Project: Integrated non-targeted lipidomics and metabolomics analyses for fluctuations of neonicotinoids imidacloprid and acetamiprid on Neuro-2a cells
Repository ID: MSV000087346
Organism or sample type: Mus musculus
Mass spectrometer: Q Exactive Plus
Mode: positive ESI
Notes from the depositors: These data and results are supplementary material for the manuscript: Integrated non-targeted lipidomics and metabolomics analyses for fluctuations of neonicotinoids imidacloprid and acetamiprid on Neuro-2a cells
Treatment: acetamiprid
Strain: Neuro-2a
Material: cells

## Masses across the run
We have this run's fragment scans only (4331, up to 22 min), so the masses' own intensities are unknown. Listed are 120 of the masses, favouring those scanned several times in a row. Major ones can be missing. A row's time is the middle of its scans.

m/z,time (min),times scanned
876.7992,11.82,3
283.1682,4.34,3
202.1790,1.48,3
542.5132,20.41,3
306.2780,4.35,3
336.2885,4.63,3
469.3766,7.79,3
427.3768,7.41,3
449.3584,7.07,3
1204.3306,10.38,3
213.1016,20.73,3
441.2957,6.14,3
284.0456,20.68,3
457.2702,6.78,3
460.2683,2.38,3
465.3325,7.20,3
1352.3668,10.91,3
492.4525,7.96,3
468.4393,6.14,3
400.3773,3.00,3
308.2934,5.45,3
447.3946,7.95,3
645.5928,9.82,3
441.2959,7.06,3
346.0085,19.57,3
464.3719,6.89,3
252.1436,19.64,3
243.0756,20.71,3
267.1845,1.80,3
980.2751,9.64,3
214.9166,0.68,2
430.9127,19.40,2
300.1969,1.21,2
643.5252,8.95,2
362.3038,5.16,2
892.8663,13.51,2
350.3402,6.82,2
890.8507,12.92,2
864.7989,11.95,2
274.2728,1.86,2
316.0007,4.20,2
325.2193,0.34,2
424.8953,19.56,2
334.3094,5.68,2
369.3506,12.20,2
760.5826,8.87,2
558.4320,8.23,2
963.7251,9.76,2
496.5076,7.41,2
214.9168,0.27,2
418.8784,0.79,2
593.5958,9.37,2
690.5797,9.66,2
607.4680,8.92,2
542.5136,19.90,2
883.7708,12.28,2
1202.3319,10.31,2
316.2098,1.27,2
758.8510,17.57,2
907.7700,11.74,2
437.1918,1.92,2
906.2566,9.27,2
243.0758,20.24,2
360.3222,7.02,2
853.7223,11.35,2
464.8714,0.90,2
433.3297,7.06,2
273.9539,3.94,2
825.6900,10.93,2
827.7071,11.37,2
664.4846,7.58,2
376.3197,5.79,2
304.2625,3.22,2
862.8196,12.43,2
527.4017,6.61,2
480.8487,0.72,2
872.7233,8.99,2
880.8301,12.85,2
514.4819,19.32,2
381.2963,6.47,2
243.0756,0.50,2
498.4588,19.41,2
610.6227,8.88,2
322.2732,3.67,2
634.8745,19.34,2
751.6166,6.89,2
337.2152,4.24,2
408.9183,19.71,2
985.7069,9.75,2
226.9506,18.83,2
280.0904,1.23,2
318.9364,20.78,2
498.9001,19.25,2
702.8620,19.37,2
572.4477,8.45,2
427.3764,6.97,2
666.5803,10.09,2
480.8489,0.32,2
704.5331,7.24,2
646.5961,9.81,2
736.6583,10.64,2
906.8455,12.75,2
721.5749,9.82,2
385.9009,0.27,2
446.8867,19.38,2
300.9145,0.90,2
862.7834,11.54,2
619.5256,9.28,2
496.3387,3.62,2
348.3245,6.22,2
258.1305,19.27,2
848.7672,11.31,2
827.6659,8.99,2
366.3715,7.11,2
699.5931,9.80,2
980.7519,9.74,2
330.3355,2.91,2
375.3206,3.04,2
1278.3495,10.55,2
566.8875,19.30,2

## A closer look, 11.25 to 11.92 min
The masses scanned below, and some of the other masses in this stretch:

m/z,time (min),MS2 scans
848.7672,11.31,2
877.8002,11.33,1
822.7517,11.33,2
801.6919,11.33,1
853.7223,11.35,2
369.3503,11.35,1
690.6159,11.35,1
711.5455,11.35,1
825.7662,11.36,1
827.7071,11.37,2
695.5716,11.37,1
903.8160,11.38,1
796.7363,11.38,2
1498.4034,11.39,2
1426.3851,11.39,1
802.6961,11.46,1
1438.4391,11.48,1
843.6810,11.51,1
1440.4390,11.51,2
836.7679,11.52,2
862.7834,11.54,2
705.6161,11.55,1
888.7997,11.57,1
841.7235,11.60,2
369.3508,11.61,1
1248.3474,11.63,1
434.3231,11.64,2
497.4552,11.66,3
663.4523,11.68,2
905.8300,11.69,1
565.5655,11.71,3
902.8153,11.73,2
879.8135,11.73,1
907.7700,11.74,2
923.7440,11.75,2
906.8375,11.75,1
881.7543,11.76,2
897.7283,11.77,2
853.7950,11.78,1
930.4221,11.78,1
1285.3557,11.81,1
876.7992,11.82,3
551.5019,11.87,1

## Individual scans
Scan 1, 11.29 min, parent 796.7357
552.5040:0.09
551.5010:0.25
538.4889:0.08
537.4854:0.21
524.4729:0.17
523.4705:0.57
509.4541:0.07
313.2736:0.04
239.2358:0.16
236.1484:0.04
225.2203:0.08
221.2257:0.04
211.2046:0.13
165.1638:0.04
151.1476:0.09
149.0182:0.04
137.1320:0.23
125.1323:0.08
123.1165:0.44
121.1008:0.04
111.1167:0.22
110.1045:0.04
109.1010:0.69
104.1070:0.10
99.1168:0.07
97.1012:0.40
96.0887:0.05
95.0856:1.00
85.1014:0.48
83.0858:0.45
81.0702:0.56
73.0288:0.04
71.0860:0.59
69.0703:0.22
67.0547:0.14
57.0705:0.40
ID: Lipid: TG 46:0 (C49H94O6, [M+NH4]+).
Fragment ions:
  57.0705: C4H9+
  67.0547: C5H7+
  69.0703: C5H9+
  71.0860: C5H11+
  81.0702: C6H9+
  83.0858: C6H11+
  85.1014: C6H13+
  95.0856: C7H11+
  97.1012: C7H13+
  99.1168: C7H15+
  109.1010: C8H13+
  111.1167: C8H15+
  125.1323: C9H17+
  137.1320: C10H17+
  151.1476: C11H19+
  211.2046: C14H27O+
  225.2203: C15H29O+
  236.1484: C10H22NO5+
  239.2358: C16H31O+
  313.2736: C19H37O3+
  509.4541: C32H61O4+
  523.4705: C33H63O4+
  537.4854: C34H65O4+
  551.5010: C35H67O4+

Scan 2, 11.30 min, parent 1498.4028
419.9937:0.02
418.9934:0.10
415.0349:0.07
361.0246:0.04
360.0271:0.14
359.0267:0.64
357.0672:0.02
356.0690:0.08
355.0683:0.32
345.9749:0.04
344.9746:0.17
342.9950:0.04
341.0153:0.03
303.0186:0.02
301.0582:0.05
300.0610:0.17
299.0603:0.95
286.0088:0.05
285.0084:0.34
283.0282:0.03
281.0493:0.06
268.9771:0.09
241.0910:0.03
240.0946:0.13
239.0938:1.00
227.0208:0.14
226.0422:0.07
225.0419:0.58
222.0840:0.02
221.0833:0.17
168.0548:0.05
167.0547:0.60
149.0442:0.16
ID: Reads as siloxane background ion.

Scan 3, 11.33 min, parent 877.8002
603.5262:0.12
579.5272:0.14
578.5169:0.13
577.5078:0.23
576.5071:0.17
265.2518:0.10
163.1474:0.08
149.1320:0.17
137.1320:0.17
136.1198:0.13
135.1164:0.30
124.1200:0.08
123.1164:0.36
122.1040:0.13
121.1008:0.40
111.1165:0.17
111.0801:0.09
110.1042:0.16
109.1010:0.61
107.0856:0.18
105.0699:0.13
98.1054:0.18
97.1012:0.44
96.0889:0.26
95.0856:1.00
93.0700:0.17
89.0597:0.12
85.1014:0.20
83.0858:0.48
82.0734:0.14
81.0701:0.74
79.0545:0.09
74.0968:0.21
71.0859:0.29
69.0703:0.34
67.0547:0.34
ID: Fragments with one fitting formula: 163.1474 C12H19+, 149.1320 C11H17+, 137.1320 C10H17+, 135.1164 C10H15+, 111.1165 C8H15+, 111.0801 C7H11O+, 109.1010 C8H13+, 107.0856 C8H11+, 105.0699 C8H9+, 97.1012 C7H13+, 95.0856 C7H11+, 93.0700 C7H9+, 89.0597 C4H9O2+, 85.1014 C6H13+, 83.0858 C6H11+, 81.0701 C6H9+, 79.0545 C6H7+, 74.0968 C4H12N+, 71.0859 C5H11+, 69.0703 C5H9+, 67.0547 C5H7+.

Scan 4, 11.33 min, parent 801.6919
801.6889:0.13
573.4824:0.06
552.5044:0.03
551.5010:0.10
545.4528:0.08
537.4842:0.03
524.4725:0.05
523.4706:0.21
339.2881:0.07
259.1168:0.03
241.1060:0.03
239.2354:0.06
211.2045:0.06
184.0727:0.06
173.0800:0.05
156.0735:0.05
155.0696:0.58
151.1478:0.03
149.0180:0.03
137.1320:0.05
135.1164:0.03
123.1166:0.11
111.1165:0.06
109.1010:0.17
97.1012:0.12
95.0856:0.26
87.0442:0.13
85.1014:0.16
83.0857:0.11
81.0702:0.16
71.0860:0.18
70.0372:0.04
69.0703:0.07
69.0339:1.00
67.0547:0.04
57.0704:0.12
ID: Appears at about the same time as scan 1, and the two masses fit one molecule, C49H94O6, as [M+NH4]+ there and [M+Na]+ here. The ion is then C49H94NaO6+.
Fragment ions:
  57.0704: C4H9+
  67.0547: C5H7+
  69.0339: C4H5O+
  69.0703: C5H9+
  71.0860: C5H11+
  81.0702: C6H9+
  83.0857: C6H11+
  85.1014: C6H13+
  87.0442: C4H7O2+
  95.0856: C7H11+
  97.1012: C7H13+
  109.1010: C8H13+
  111.1165: C8H15+
  137.1320: C10H17+
  155.0696: C8H11O3+
  173.0800: C8H13O4+
  545.4528: C33H62NaO4+
  801.6889: C49H94NaO6+ (precursor)

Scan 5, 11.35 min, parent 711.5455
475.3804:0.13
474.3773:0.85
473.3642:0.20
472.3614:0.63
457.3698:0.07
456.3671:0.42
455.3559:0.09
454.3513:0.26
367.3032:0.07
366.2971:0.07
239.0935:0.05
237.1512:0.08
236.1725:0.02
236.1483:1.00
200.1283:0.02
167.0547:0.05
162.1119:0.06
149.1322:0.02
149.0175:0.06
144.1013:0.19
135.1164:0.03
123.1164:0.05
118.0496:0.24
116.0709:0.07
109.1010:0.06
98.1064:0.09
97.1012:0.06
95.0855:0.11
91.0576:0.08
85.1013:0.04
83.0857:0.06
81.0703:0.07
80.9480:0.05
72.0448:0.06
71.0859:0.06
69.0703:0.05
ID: The ion is C47H76KO2+. Another ion of the same compound would help confirm this. Some main peaks are unassigned, so the spectrum may be mixed.

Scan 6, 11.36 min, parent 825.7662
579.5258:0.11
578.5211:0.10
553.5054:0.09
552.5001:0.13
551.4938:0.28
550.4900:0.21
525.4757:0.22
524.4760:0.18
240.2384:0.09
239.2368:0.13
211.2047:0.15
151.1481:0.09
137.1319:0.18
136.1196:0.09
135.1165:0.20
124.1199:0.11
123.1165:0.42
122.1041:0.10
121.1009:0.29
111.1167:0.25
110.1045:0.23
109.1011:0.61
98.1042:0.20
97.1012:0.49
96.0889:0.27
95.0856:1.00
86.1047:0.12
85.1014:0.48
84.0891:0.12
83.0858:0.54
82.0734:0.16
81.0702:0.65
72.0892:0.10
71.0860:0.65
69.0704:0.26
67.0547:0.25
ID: Fragments with one fitting formula: 151.1481 C11H19+, 137.1319 C10H17+, 135.1165 C10H15+, 111.1167 C8H15+, 109.1011 C8H13+, 97.1012 C7H13+, 95.0856 C7H11+, 85.1014 C6H13+, 83.0858 C6H11+, 81.0702 C6H9+, 71.0860 C5H11+, 69.0704 C5H9+, 67.0547 C5H7+.

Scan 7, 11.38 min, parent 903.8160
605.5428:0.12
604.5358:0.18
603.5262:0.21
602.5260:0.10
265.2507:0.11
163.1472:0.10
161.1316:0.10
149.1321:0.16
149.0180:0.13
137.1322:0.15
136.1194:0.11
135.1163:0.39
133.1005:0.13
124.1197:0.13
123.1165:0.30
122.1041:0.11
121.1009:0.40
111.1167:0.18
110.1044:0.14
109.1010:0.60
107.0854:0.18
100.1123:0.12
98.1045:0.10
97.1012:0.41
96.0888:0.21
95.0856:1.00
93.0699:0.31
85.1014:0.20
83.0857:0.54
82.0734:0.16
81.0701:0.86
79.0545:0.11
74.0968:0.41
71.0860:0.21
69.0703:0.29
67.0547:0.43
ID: The ion is C57H108NO6+. Likely class: Glycerolipids. The selected precursor is its M+1 isotope peak.

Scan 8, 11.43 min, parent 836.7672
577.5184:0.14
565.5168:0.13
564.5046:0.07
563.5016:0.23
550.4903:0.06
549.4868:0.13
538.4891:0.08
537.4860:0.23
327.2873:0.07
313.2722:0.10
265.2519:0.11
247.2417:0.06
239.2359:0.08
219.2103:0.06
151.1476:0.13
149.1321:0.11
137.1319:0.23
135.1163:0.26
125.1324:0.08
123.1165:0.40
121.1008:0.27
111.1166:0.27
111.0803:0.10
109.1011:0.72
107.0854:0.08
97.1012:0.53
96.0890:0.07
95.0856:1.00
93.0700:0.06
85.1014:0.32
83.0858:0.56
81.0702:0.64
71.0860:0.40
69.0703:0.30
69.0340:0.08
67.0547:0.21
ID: Level 3: TG 49:1 | C52H98O6 | [M+NH4]+.
Fragment ions:
  67.0547: C5H7+
  69.0340: C4H5O+
  69.0703: C5H9+
  71.0860: C5H11+
  81.0702: C6H9+
  83.0858: C6H11+
  85.1014: C6H13+
  93.0700: C7H9+
  95.0856: C7H11+
  97.1012: C7H13+
  107.0854: C8H11+
  109.1011: C8H13+
  111.0803: C7H11O+
  111.1166: C8H15+
  125.1324: C9H17+
  135.1163: C10H15+
  137.1319: C10H17+
  149.1321: C11H17+
  151.1476: C11H19+
  219.2103: C16H27+
  239.2359: C16H31O+
  247.2417: C18H31+
  265.2519: C18H33O+
  313.2722: C19H37O3+
  537.4860: C34H65O4+
  549.4868: C35H65O4+
  563.5016: C36H67O4+
  565.5168: C36H69O4+
  577.5184: C37H69O4+

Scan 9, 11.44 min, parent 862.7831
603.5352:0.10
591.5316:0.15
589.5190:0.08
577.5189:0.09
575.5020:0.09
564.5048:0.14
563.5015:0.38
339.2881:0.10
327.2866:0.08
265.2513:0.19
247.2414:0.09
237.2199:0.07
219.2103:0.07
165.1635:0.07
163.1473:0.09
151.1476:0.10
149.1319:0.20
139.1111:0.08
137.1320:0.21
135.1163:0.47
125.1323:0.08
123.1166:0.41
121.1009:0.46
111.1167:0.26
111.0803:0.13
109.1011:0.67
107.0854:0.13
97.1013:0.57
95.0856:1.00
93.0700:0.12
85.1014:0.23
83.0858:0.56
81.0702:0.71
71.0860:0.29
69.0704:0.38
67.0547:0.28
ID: [M+NH4]+ of TG 51:2, C54H100O6 (rule-based lipid annotation).
Fragment ions:
  67.0547: C5H7+
  69.0704: C5H9+
  71.0860: C5H11+
  81.0702: C6H9+
  83.0858: C6H11+
  85.1014: C6H13+
  93.0700: C7H9+
  95.0856: C7H11+
  97.1013: C7H13+
  107.0854: C8H11+
  109.1011: C8H13+
  111.0803: C7H11O+
  111.1167: C8H15+
  125.1323: C9H17+
  135.1163: C10H15+
  137.1320: C10H17+
  139.1111: C9H15O+
  149.1319: C11H17+
  151.1476: C11H19+
  163.1473: C12H19+
  165.1635: C12H21+
  219.2103: C16H27+
  247.2414: C18H31+
  339.2881: C21H39O3+
  563.5015: C36H67O4+
  575.5020: C37H67O4+
  577.5189: C37H69O4+
  589.5190: C38H69O4+
  603.5352: C39H71O4+

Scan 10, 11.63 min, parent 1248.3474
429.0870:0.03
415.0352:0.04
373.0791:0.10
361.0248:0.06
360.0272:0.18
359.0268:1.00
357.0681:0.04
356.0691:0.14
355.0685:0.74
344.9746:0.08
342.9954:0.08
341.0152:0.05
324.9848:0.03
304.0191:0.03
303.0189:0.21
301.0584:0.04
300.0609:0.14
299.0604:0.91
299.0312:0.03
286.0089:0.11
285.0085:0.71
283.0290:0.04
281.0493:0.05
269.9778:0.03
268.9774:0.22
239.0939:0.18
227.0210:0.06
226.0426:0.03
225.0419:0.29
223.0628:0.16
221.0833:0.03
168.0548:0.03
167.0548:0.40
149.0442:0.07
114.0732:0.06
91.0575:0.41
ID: Reads as siloxane background ion.

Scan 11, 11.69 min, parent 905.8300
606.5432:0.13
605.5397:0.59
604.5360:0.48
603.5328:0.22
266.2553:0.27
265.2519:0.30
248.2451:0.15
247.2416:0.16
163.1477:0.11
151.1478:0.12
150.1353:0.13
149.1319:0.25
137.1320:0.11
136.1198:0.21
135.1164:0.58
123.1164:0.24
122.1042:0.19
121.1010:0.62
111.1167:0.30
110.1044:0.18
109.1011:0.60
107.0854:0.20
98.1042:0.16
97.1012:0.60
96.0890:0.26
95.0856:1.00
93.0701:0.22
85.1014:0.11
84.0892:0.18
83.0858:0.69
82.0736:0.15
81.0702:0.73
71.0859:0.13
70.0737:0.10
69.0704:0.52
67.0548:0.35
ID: Fragments with one fitting formula: 163.1477 C12H19+, 151.1478 C11H19+, 149.1319 C11H17+, 137.1320 C10H17+, 135.1164 C10H15+, 111.1167 C8H15+, 109.1011 C8H13+, 107.0854 C8H11+, 97.1012 C7H13+, 95.0856 C7H11+, 93.0701 C7H9+, 85.1014 C6H13+, 83.0858 C6H11+, 81.0702 C6H9+, 71.0859 C5H11+, 69.0704 C5H9+, 67.0548 C5H7+.

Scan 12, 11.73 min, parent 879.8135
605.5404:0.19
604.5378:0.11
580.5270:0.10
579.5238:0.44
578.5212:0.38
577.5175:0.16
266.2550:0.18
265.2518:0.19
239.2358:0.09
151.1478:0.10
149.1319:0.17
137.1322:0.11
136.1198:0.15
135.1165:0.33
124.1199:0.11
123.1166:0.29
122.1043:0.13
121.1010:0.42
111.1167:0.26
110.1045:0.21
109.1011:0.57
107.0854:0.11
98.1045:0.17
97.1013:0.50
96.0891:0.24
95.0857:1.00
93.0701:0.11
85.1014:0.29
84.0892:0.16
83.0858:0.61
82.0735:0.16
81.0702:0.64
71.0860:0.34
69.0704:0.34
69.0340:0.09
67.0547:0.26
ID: Ion formula probably C54H107N2O6+. Another ion of the same compound would help confirm this.
Fragment ions:
  67.0547: C5H7+
  69.0340: C4H5O+
  69.0704: C5H9+
  71.0860: C5H11+
  81.0702: C6H9+
  83.0858: C6H11+
  85.1014: C6H13+
  93.0701: C7H9+
  95.0857: C7H11+
  97.1013: C7H13+
  107.0854: C8H11+
  109.1011: C8H13+
  111.1167: C8H15+
  135.1165: C10H15+
  137.1322: C10H17+
  149.1319: C11H17+
  151.1478: C11H19+
  239.2358: C16H31O+
  265.2518: C18H33O+
  577.5175: C37H69O4+

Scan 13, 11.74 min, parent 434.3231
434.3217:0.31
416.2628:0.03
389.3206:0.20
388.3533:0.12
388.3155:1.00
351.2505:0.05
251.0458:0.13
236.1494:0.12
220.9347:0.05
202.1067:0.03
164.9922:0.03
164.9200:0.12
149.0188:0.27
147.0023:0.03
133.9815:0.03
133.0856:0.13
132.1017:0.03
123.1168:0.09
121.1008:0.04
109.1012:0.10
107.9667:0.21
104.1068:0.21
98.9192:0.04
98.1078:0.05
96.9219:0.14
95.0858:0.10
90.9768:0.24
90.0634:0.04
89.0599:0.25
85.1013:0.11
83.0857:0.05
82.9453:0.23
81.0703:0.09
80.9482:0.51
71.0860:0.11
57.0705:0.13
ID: Fragments with one fitting formula: 133.0856 C6H13O3+, 109.1012 C8H13+, 104.1068 C5H14NO+, 95.0858 C7H11+, 89.0599 C4H9O2+, 85.1013 C6H13+, 81.0703 C6H9+, 71.0860 C5H11+, 57.0705 C4H9+.

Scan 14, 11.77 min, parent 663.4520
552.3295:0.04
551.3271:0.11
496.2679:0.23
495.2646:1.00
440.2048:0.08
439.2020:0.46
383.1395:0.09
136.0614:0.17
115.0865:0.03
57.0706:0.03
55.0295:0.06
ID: [M+H]+ of C42H63O4P, probably Tris(2,4-di-tert-butylphenyl)phosphate, CC(C)(C)c1ccc(OP(=O)(Oc2ccc(C(C)(C)C)cc2C(C)(C)C)Oc2ccc(C(C)(C)C)cc2C(C)(C)C)c(C(C)(C)C)c1. Likely class: Organic phosphoric acids and derivatives.
Ranked candidates for C42H63O4P [M+H]+:
  Tris(2,4-di-tert-butylphenyl)phosphate, CC(C)(C)c1ccc(OP(=O)(Oc2ccc(C(C)(C)C)cc2C(C)(C)C)Oc2ccc(C(C)(C)C)cc2C(C)(C)C)c(C(C)(C)C)c1, p=81%
  not listed, p=19%
Fragment ions:
  383.1395: C22H24O4P+
  439.2020: C26H32O4P+
  495.2646: C30H40O4P+
  551.3271: C34H48O4P+

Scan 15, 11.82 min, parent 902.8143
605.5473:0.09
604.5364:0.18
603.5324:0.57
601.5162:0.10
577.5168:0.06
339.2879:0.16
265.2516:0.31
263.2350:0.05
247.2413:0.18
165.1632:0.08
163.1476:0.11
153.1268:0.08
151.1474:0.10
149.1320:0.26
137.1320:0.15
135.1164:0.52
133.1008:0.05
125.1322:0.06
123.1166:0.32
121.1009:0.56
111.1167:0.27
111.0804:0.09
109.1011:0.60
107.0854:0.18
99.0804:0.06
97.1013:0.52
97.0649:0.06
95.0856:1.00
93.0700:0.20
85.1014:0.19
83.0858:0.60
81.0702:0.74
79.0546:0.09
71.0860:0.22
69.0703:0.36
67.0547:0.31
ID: Lipid: TG 54:3 (C57H104O6, [M+NH4]+).
Fragment ions:
  67.0547: C5H7+
  69.0703: C5H9+
  71.0860: C5H11+
  79.0546: C6H7+
  81.0702: C6H9+
  83.0858: C6H11+
  85.1014: C6H13+
  93.0700: C7H9+
  95.0856: C7H11+
  97.0649: C6H9O+
  97.1013: C7H13+
  99.0804: C6H11O+
  107.0854: C8H11+
  109.1011: C8H13+
  111.0804: C7H11O+
  111.1167: C8H15+
  125.1322: C9H17+
  133.1008: C10H13+
  135.1164: C10H15+
  137.1320: C10H17+
  149.1320: C11H17+
  151.1474: C11H19+
  153.1268: C10H17O+
  163.1476: C12H19+
  165.1632: C12H21+
  247.2413: C18H31+
  265.2516: C18H33O+
  339.2879: C21H39O3+
  577.5168: C37H69O4+
  601.5162: C39H69O4+
  603.5324: C39H71O4+
  605.5473: C39H73O4+

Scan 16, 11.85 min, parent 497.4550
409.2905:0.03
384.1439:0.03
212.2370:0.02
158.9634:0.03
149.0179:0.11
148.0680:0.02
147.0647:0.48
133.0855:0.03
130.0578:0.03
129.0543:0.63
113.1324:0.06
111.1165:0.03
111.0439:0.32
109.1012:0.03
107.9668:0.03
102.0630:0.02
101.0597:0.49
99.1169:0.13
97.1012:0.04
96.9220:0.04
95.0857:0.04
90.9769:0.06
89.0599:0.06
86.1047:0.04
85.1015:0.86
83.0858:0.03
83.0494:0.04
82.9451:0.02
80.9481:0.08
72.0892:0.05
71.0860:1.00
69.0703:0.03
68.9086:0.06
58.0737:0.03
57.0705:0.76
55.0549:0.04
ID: The ion is C31H61O4+. Likely class: Fatty Acyls. A better scan would help confirm this.
Fragment ions:
  57.0705: C4H9+
  71.0860: C5H11+
  83.0494: C5H7O+
  85.1015: C6H13+
  99.1169: C7H15+
  101.0597: C5H9O2+
  111.0439: C6H7O2+
  113.1324: C8H17+
  129.0543: C6H9O3+
  147.0647: C6H11O4+

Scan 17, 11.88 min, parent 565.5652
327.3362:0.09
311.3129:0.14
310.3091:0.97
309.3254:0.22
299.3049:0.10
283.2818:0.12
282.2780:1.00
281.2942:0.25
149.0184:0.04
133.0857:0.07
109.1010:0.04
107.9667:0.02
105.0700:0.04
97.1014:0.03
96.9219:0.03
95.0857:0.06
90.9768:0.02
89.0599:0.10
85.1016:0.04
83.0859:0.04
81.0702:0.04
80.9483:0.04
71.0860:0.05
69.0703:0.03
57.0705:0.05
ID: Likely N-[2-(hexadecanoylamino)ethyl]octadecanamide, CCCCCCCCCCCCCCCCCC(=O)NCCNC(=O)CCCCCCCCCCCCCCC or a close isomer (C36H72N2O2, [M+H]+).
Fragment ions:
  57.0705: C4H9+
  71.0860: C5H11+
  95.0857: C7H11+
  281.2942: C18H37N2+
  282.2780: C18H36NO+
  299.3049: C18H39N2O+
  309.3254: C20H41N2+
  310.3091: C20H40NO+
  327.3362: C20H43N2O+

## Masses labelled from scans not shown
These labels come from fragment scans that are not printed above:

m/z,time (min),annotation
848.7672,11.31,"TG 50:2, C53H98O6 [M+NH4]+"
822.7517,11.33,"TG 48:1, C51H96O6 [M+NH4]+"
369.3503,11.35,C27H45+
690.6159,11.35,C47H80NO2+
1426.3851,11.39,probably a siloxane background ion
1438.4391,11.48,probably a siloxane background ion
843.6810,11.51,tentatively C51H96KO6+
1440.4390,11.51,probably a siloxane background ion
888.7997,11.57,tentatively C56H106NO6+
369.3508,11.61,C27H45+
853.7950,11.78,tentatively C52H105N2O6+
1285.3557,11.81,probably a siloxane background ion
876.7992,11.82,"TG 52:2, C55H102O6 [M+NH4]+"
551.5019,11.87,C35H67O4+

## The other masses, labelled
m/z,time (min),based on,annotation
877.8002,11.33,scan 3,unassigned
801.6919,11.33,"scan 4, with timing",probably [M+Na]+ of the molecule that gives 796.7363 (TG 46:0)
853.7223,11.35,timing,probably [M+Na]+ of the molecule that gives 848.7672 (TG 50:2)
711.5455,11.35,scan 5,probably C47H76KO2+ (the spectrum may be mixed)
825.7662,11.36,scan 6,unassigned
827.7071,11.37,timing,probably [M+Na]+ of the molecule that gives 822.7517 (TG 48:1)
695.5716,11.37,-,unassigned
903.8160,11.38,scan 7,perhaps an isotope peak of C57H108NO6+
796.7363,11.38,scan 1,"TG 46:0, C49H94O6 [M+NH4]+"
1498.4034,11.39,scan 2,probably a siloxane background ion
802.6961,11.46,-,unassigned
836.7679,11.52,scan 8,"TG 49:1, C52H98O6 [M+NH4]+"
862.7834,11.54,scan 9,"TG 51:2, C54H100O6 [M+NH4]+"
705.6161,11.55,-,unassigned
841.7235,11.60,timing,probably [M+Na]+ of the molecule that gives 836.7679 (TG 49:1)
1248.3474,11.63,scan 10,probably a siloxane background ion
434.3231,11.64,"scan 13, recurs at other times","unassigned (perhaps background, or a peak's tail)"
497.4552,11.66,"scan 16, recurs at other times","probably C31H61O4+ (perhaps background, or a peak's tail)"
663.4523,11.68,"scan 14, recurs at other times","likely Tris(2,4-di-tert-butylphenyl)phosphate, C42H63O4P [M+H]+, usually a lab contaminant (perhaps background, or a peak's tail)"
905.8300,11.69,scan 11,unassigned
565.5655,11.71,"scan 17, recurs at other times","likely N-[2-(hexadecanoylamino)ethyl]octadecanamide or an isomer, C36H72N2O2 [M+H]+, usually a lab contaminant (perhaps background, or a peak's tail)"
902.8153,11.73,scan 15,"TG 54:3, C57H104O6 [M+NH4]+"
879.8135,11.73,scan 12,tentatively C54H107N2O6+
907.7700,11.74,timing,probably [M+Na]+ of the molecule that gives 902.8153 (TG 54:3)
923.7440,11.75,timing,probably [M+K]+ of the molecule that gives 902.8153 (TG 54:3)
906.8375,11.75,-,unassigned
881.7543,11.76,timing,probably [M+Na]+ of the molecule that gives 876.7992 (TG 52:2)
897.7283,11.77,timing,probably [M+K]+ of the molecule that gives 876.7992 (TG 52:2)
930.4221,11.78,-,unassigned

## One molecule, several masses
- At 11.31 min, 2 masses probably come from one molecule, TG 50:2 (C53H98O6): 848.7672 [M+NH4]+ and 853.7223 [M+Na]+.
- At 11.33 min, 2 masses probably come from one molecule, TG 48:1 (C51H96O6): 822.7517 [M+NH4]+ and 827.7071 [M+Na]+.
- At 11.38 min, 2 masses probably come from one molecule, TG 46:0 (C49H94O6): 796.7363 [M+NH4]+ and 801.6919 [M+Na]+.
- At 11.52 min, 2 masses probably come from one molecule, TG 49:1 (C52H98O6): 836.7679 [M+NH4]+ and 841.7235 [M+Na]+.
- At 11.73 min, 3 masses probably come from one molecule, TG 54:3 (C57H104O6): 902.8153 [M+NH4]+, 907.7700 [M+Na]+ and 923.7440 [M+K]+.
- At 11.82 min, 3 masses probably come from one molecule, TG 52:2 (C55H102O6): 876.7992 [M+NH4]+, 881.7543 [M+Na]+ and 897.7283 [M+K]+.